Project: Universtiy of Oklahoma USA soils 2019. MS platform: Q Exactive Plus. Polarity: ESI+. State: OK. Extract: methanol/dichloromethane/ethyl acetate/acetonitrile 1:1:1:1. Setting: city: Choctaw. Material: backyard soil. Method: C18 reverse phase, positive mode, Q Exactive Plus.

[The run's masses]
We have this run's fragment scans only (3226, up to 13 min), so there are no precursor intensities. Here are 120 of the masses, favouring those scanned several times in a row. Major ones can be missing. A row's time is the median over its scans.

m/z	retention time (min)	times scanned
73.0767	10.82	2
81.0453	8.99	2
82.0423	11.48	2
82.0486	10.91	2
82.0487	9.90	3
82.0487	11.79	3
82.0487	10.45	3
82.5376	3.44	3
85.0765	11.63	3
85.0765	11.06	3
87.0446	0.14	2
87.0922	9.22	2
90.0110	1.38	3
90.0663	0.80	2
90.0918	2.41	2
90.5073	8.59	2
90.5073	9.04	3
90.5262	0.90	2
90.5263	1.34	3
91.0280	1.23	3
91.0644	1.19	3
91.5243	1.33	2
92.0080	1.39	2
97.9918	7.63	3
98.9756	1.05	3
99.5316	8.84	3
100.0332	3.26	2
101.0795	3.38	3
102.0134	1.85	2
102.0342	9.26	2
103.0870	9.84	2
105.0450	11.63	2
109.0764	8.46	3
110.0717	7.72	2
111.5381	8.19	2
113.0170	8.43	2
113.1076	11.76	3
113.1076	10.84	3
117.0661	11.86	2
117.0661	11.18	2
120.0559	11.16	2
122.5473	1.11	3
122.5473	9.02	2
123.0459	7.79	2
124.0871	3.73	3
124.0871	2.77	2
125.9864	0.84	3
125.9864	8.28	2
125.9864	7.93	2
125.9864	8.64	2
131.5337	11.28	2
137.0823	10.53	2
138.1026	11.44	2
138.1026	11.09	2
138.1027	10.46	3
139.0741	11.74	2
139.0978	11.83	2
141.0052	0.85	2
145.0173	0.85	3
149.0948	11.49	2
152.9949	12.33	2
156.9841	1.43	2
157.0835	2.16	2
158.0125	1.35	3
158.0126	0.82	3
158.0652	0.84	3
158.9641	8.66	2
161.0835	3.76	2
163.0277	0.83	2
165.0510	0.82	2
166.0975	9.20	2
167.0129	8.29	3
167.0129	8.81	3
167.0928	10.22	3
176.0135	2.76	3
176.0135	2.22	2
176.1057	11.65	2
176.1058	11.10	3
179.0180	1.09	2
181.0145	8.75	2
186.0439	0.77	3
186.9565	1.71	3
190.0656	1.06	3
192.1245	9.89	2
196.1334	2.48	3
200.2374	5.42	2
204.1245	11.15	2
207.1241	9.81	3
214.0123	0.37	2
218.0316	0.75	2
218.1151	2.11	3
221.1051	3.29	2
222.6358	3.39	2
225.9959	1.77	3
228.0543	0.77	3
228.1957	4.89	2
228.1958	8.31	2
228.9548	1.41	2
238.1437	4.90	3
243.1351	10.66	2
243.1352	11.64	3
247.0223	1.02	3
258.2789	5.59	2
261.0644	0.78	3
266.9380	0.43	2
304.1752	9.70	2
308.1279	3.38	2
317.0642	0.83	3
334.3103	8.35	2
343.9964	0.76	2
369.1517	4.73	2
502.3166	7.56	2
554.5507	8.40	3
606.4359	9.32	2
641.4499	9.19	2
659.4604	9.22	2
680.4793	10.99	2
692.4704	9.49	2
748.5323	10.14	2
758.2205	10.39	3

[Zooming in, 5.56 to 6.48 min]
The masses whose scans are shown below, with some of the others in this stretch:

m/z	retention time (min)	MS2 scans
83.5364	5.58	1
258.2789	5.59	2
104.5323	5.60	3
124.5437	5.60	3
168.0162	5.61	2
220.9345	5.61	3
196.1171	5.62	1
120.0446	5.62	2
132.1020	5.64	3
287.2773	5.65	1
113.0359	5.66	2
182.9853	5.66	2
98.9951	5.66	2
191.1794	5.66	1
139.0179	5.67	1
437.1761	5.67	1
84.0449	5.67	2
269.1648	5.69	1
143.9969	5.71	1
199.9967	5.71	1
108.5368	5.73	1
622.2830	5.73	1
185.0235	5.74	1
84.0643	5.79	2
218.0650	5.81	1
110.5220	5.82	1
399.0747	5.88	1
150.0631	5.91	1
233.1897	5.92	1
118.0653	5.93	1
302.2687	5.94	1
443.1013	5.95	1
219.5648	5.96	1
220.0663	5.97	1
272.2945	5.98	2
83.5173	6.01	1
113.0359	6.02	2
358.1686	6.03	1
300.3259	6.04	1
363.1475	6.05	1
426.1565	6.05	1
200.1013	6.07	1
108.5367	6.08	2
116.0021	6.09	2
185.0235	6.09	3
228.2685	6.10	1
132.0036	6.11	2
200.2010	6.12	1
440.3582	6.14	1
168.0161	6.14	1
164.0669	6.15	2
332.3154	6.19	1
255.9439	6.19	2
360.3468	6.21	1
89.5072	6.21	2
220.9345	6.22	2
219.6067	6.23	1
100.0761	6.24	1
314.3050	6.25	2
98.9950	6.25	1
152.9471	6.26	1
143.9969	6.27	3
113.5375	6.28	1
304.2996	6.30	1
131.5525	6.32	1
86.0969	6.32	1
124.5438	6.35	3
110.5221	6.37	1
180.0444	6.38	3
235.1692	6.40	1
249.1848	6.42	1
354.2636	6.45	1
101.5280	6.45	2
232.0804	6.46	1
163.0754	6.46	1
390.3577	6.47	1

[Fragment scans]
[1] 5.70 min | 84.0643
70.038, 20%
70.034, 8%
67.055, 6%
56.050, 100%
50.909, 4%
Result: Unknown.

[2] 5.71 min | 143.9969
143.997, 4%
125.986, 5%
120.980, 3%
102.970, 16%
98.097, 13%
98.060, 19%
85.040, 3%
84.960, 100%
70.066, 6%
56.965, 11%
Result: Likely inorganic or metal-containing ion. A better scan would help confirm this.

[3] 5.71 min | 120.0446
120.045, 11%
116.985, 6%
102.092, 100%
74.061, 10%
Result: Tentative composition C7H6NO+.

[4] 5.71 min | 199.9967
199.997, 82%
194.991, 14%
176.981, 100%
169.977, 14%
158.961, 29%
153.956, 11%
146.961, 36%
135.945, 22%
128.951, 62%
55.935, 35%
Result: Likely inorganic or metal-containing ion.

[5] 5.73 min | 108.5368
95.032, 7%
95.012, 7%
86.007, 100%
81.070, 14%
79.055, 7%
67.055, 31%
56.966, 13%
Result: Unassigned.

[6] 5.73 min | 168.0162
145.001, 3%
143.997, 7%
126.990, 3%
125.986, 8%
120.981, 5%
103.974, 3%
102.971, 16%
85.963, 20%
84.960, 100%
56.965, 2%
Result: Likely inorganic or metal-containing ion.

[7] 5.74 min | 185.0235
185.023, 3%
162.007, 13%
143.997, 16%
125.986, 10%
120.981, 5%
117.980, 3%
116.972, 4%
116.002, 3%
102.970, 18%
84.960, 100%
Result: Likely calcium adduct ion: CaC5H9N2O3+.

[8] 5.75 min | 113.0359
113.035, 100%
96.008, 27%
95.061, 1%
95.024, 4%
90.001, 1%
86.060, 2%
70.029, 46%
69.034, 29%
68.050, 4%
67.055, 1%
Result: [M+H]+ of C4H4N2O2; best candidate, uncertain: Uracil, O=c1cc[nH]c(=O)[nH]1.
Candidates for C4H4N2O2 [M+H]+, with the chance of each:
0.52 Uracil, O=c1cc[nH]c(=O)[nH]1
0.48 something else

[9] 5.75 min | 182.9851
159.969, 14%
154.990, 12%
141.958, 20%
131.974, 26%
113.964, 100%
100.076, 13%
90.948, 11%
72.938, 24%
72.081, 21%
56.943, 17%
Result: Likely iron adduct ion: FeC5H7N2O2+.

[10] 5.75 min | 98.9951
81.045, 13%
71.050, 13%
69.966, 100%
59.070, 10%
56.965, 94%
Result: Likely inorganic or metal-containing ion.

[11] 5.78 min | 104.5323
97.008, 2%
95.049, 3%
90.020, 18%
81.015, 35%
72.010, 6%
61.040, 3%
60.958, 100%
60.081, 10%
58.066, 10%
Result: No annotation.

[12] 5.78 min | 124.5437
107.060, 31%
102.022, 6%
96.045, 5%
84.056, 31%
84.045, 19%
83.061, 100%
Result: No confident match or formula.

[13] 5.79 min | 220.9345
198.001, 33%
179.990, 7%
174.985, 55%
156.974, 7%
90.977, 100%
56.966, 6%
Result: Likely inorganic or metal-containing ion.

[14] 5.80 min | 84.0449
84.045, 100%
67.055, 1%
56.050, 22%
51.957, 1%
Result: Likely formula C4H5NO ([M+H]+, ion C4H6NO+). A better scan would help confirm this.

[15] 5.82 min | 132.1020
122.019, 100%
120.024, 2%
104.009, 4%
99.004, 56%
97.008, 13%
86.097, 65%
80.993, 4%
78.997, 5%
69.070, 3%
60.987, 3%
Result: The ion is C6H14NO2+. Some main peaks are unassigned, so the spectrum may be mixed.

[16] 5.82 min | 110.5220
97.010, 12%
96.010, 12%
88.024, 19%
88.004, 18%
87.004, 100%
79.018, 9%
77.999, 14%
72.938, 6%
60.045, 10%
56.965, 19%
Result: No confident match or formula.

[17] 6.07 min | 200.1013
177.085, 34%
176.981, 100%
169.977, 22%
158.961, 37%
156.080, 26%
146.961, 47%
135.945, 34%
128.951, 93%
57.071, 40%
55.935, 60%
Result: Unknown.

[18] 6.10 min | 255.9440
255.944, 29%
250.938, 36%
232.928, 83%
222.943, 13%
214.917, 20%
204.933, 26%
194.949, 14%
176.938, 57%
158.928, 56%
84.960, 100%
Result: Likely inorganic or metal-containing ion.

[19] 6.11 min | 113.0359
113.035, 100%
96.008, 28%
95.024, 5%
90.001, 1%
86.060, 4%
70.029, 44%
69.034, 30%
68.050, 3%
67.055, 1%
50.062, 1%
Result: [M+H]+ of C4H4N2O2; best candidate, uncertain: Uracil, O=c1cc[nH]c(=O)[nH]1.
Candidates for C4H4N2O2 [M+H]+, with the chance of each:
0.52 Uracil, O=c1cc[nH]c(=O)[nH]1
0.48 something else

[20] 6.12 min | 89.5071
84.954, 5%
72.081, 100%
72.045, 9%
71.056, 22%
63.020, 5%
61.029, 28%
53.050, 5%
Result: No annotation.

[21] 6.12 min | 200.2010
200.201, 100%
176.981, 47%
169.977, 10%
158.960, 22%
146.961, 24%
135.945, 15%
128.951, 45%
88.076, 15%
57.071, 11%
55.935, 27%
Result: The ion is C12H26NO+. Some main peaks are unassigned, so the spectrum may be mixed.

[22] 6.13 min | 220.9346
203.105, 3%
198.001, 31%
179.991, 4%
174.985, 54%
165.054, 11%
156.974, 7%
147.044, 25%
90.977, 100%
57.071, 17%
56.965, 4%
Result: Likely inorganic or metal-containing ion.

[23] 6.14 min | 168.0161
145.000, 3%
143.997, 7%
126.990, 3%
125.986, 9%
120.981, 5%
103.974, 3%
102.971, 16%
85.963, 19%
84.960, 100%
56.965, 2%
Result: Likely inorganic or metal-containing ion.

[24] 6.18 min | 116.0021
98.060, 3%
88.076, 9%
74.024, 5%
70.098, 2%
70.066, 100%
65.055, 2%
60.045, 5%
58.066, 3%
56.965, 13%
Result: Unknown.

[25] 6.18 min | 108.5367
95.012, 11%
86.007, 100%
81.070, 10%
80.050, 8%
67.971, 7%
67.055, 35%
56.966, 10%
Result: No annotation.

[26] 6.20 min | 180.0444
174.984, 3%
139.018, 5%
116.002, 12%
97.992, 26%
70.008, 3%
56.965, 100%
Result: Likely calcium adduct ion: CaC6H10N3O+.

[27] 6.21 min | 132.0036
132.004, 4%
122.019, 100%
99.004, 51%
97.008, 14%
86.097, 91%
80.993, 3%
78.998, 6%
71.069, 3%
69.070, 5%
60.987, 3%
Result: Likely magnesium adduct ion: MgC4H5O2Na+.

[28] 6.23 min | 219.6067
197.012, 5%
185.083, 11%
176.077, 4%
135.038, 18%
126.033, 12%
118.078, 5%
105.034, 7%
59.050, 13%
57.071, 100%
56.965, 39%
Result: No annotation.

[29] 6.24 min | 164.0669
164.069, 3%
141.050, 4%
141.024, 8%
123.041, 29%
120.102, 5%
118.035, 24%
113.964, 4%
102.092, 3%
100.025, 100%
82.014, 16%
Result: Likely magnesium adduct ion: MgC6H10N3O+.

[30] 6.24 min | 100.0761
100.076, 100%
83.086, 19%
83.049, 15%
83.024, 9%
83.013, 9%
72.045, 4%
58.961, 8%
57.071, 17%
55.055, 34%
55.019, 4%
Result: Likely formula C5H9NO ([M+H]+, ion C5H10NO+).

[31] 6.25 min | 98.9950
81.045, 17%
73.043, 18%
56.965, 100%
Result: Likely inorganic or metal-containing ion. A better scan would help confirm this.

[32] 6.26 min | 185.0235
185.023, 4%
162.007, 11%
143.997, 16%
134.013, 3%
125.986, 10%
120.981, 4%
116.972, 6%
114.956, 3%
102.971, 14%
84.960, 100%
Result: Likely calcium adduct ion: CaC5H9N2O3+.

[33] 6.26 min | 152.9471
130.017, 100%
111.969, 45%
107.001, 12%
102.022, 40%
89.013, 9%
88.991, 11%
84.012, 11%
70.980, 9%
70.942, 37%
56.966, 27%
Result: Unassigned.

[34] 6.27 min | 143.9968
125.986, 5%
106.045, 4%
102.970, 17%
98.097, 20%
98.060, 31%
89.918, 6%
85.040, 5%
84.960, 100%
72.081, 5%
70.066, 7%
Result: Likely inorganic or metal-containing ion. A better scan would help confirm this.

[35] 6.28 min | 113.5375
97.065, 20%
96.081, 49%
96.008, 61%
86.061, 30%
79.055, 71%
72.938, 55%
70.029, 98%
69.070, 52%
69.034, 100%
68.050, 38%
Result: Unassigned.

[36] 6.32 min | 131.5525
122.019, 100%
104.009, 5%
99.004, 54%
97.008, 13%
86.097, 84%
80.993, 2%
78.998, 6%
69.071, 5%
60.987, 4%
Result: Not annotated.

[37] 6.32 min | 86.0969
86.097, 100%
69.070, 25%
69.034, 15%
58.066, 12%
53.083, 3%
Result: Likely formula C5H11N ([M+H]+, ion C5H12N+).
Candidates for C5H11N [M+H]+, with the chance of each:
0.41 Piperidine, C1CCNCC1
0.10 3-methylbutan-1-imine, CC(C)CC=N
0.04 2-methylbutan-1-imine, CCC(C)C=N
0.45 something else

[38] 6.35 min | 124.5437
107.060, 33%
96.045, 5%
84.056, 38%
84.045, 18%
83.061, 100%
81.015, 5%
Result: No confident match or formula.

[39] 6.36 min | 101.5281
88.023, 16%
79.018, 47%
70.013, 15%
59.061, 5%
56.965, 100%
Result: Unknown.

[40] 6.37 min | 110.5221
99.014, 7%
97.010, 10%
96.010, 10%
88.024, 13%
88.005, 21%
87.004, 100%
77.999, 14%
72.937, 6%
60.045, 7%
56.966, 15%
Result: Unknown.

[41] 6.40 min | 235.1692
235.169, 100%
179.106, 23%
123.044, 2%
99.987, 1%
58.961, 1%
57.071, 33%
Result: [M+H]+ of C15H22O2; a weak lead is 3,5-Ditert-butyl-4-hydroxybenzaldehyde, CC(C)(C)c1cc(C=O)cc(C(C)(C)C)c1O or something close to it.
Candidates for C15H22O2 [M+H]+, with the chance of each:
0.46 3,5-Ditert-butyl-4-hydroxybenzaldehyde, CC(C)(C)c1cc(C=O)cc(C(C)(C)C)c1O
0.06 3,5-Di-tert-butylsalicylaldehyde, CC(C)(C)c1cc(C=O)c(O)c(C(C)(C)C)c1
0.48 something else

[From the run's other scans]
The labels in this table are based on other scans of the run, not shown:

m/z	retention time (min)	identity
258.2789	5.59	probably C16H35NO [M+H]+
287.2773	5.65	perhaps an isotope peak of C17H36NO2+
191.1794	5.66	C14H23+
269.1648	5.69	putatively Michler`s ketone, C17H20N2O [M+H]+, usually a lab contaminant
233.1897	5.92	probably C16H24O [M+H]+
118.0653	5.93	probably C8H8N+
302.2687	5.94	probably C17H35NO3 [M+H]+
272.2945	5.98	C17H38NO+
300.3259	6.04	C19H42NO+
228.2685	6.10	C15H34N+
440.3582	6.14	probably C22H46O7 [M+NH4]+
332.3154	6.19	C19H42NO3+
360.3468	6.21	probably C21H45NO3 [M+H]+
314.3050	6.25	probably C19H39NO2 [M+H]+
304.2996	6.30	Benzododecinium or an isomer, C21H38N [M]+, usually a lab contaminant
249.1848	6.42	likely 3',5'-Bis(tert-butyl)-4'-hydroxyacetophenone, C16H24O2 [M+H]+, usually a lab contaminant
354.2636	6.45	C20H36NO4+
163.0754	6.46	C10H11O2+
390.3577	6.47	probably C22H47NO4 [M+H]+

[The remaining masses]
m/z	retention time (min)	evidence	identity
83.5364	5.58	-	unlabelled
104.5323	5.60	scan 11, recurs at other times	unlabelled (perhaps background, or a peak's tail)
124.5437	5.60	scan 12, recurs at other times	unlabelled (perhaps background, or a peak's tail)
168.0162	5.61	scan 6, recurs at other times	probably an inorganic or metal-containing ion (perhaps background, or a peak's tail)
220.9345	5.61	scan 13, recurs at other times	probably an inorganic or metal-containing ion (perhaps background, or a peak's tail)
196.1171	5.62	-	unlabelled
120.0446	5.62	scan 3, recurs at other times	tentatively C7H6NO+ (perhaps background, or a peak's tail)
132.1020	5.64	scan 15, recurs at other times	probably C6H14NO2+ (the spectrum may be mixed) (perhaps background, or a peak's tail)
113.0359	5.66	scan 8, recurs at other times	tentatively Uracil, C4H4N2O2 [M+H]+ (perhaps background, or a peak's tail)
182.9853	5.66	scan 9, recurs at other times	probably an iron adduct ion (perhaps background, or a peak's tail)
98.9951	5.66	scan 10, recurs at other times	probably an inorganic or metal-containing ion (perhaps background, or a peak's tail)
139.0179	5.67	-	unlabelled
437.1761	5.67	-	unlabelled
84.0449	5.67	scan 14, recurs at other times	probably C4H5NO [M+H]+ (perhaps background, or a peak's tail)
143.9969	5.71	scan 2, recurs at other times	probably an inorganic or metal-containing ion (perhaps background, or a peak's tail)
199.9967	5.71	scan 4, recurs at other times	probably an inorganic or metal-containing ion (perhaps background, or a peak's tail)
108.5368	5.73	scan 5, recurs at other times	unlabelled (perhaps background, or a peak's tail)
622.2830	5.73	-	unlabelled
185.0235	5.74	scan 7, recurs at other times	probably a calcium adduct ion (perhaps background, or a peak's tail)
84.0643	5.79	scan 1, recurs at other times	unlabelled (perhaps background, or a peak's tail)
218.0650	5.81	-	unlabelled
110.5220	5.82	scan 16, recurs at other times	unlabelled (perhaps background, or a peak's tail)
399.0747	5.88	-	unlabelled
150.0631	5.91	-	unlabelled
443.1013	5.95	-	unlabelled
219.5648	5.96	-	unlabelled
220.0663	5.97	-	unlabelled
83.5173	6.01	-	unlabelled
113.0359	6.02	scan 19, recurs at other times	tentatively Uracil, C4H4N2O2 [M+H]+ (perhaps background, or a peak's tail)
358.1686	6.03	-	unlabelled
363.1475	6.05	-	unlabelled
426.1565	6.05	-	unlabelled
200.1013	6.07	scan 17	unlabelled
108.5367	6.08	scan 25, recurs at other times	unlabelled (perhaps background, or a peak's tail)
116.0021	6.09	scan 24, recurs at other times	unlabelled (perhaps background, or a peak's tail)
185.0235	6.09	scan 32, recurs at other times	probably a calcium adduct ion (perhaps background, or a peak's tail)
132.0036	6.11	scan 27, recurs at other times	probably a magnesium adduct ion (perhaps background, or a peak's tail)
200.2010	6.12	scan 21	probably C12H26NO+ (the spectrum may be mixed)
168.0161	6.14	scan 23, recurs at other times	probably an inorganic or metal-containing ion (perhaps background, or a peak's tail)
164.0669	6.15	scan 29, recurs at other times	probably a magnesium adduct ion (perhaps background, or a peak's tail)
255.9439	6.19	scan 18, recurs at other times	probably an inorganic or metal-containing ion (perhaps background, or a peak's tail)
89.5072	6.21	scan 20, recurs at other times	unlabelled (perhaps background, or a peak's tail)
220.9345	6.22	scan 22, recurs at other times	probably an inorganic or metal-containing ion (perhaps background, or a peak's tail)
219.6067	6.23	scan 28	unlabelled
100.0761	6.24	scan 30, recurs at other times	probably C5H9NO [M+H]+ (perhaps background, or a peak's tail)
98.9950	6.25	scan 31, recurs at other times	probably an inorganic or metal-containing ion (perhaps background, or a peak's tail)
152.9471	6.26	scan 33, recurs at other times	unlabelled (perhaps background, or a peak's tail)
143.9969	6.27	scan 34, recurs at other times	probably an inorganic or metal-containing ion (perhaps background, or a peak's tail)
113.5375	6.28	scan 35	unlabelled
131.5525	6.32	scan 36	unlabelled
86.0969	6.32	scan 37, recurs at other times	probably C5H11N [M+H]+ (perhaps background, or a peak's tail)
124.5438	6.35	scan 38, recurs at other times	unlabelled (perhaps background, or a peak's tail)
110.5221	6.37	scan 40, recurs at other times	unlabelled (perhaps background, or a peak's tail)
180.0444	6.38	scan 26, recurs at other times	probably a calcium adduct ion (perhaps background, or a peak's tail)
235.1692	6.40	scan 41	tentatively 3,5-Ditert-butyl-4-hydroxybenzaldehyde or an isomer, C15H22O2 [M+H]+, usually a lab contaminant
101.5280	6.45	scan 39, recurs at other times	unlabelled (perhaps background, or a peak's tail)
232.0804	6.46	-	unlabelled